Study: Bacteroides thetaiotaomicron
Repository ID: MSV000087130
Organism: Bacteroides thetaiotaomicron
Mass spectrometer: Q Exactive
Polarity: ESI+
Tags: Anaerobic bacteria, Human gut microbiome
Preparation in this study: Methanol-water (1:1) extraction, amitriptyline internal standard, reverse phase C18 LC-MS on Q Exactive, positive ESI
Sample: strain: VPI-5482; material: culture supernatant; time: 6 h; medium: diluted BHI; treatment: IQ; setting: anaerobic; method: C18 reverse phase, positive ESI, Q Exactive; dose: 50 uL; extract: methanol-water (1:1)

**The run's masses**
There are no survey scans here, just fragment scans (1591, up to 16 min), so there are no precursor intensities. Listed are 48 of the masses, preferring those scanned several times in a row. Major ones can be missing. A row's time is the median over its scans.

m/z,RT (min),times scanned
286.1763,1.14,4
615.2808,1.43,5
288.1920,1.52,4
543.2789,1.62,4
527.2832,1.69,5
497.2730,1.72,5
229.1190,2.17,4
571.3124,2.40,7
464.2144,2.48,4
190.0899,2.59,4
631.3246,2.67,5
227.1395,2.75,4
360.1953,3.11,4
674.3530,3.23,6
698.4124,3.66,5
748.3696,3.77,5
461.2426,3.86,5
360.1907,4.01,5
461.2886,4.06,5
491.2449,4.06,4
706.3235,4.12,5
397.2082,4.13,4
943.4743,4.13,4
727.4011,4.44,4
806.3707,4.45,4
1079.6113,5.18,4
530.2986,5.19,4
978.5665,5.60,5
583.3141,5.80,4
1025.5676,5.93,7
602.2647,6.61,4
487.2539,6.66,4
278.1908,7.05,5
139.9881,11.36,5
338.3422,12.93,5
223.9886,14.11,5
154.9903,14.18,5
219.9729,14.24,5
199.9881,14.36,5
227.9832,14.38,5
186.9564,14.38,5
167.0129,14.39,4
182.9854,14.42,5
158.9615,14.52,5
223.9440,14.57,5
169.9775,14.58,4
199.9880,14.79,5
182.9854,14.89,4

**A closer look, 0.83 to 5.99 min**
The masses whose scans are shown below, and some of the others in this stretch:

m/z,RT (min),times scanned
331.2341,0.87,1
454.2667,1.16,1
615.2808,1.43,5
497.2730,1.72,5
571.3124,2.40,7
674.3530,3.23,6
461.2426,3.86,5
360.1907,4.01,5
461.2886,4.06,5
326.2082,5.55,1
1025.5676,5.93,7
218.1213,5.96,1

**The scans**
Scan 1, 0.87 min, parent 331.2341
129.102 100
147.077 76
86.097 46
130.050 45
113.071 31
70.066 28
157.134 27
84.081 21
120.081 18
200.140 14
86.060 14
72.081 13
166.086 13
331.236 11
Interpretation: Ion C15H31N4O4+, likely [M+H]+ of C15H30N4O4; structure open. Estimated probability 0.93.
Peaks:
- 70.066 = C4H8N+
- 72.081 = C4H10N+
- 84.081 = C5H10N+
- 86.060 = C4H8NO+
- 86.097 = C5H12N+
- 113.071 = C5H9N2O+
- 120.081 = C8H10N+
- 129.102 = C6H13N2O+
- 130.050 = C5H8NO3+
- 147.077 = C5H11N2O3+
- 157.134 = C8H17N2O+
- 166.086 = C9H12NO2+
- 200.140 = C9H18N3O2+
- 331.236 = C15H31N4O4+ (precursor)

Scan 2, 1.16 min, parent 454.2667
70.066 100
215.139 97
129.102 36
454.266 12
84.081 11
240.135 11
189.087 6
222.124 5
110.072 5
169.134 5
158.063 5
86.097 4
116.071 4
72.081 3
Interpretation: Ion C21H36N5O6+, likely [M+H]+ of C21H35N5O6; structure open. Estimated probability 0.97. Likely class: Polypeptides.
Peaks:
- 70.066 = C4H8N+
- 84.081 = C5H10N+
- 86.097 = C5H12N+
- 110.072 = C5H8N3+
- 129.102 = C6H13N2O+
- 169.134 = C9H17N2O+
- 189.087 = C7H13N2O4+
- 215.139 = C10H19N2O3+
- 222.124 = C11H16N3O2+
- 240.135 = C11H18N3O3+
- 454.266 = C21H36N5O6+ (precursor)
Ranked candidates for C21H35N5O6 [M+H]+:
- CC(C)C(NC(=O)C1CCCN1C(=O)C(CCCCN)NC(=O)C1CCC(=O)N1)C(=O)O (in silico) (0.21)
- other (0.79)

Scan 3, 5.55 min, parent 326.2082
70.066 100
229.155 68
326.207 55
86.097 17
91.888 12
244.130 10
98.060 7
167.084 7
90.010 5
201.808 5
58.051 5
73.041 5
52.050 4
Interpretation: Ion C16H28N3O4+, likely [M+H]+ of C16H27N3O4; structure open. Estimated probability 0.94.
Peaks:
- 70.066 = C4H8N+
- 86.097 = C5H12N+
- 98.060 = C5H8NO+
- 229.155 = C11H21N2O3+ (C5H7NO lost)
- 244.130 = C10H18N3O4+ (C6H10 lost)
- 326.207 = C16H28N3O4+ (precursor)
Ranked candidates for C16H27N3O4 [M+H]+:
- Pro-Ile-Pro, CCC(C)C(NC(=O)C1CCCN1)C(=O)N1CCCC1C(=O)O (0.15)
- Ile-Pro-Pro, CCC(C)C(N)C(=O)N1CCCC1C(=O)N1CCCC1C(=O)O (0.08)
- Pro-Leu-Pro, CC(C)CC(NC(=O)C1CCCN1)C(=O)N1CCCC1C(=O)O (0.07)
- other (0.70)

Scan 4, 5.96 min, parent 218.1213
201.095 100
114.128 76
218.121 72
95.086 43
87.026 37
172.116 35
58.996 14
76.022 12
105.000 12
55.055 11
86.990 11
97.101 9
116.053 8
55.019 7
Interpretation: Ion C10H20NO2S+, likely [M+H]+ of C10H19NO2S; structure open. Estimated probability 1.00. Likely class: Carboxylic acids and derivatives.
Peaks:
- 55.019 = C3H3O+
- 55.055 = C4H7+
- 58.996 = C2H3S+
- 76.022 = C2H6NS+
- 86.990 = C3H3OS+
- 87.026 = C4H7S+
- 95.086 = C7H11+
- 97.101 = C7H13+
- 105.000 = C3H5O2S+
- 114.128 = C7H16N+
- 116.053 = C5H10NS+
- 172.116 = C9H18NS+ (CH2O2 lost)
- 201.095 = C10H17O2S+ (NH3 lost)
- 218.121 = C10H20NO2S+ (precursor)
Ranked candidates for C10H19NO2S [M+H]+:
- 2-hexyl-1,3-thiazolidine-4-carboxylic acid, CCCCCCC1NC(C(=O)O)CS1 (0.38)
- other (0.62)

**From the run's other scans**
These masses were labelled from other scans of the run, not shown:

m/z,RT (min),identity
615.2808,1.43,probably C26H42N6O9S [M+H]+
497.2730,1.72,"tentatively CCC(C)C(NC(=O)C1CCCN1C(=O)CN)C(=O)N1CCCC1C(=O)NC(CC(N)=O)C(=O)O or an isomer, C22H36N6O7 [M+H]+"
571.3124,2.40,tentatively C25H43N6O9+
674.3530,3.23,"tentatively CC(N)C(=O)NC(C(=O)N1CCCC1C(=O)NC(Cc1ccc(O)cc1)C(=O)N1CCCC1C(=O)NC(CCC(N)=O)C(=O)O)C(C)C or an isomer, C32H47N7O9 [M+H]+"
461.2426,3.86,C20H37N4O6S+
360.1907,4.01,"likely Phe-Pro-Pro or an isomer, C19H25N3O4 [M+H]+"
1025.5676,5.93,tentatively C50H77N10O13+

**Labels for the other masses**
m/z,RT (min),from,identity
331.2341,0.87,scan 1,probably C15H30N4O4 [M+H]+
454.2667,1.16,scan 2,probably C21H35N5O6 [M+H]+
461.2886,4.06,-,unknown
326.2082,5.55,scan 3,probably C16H27N3O4 [M+H]+
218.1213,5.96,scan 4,probably C10H19NO2S [M+H]+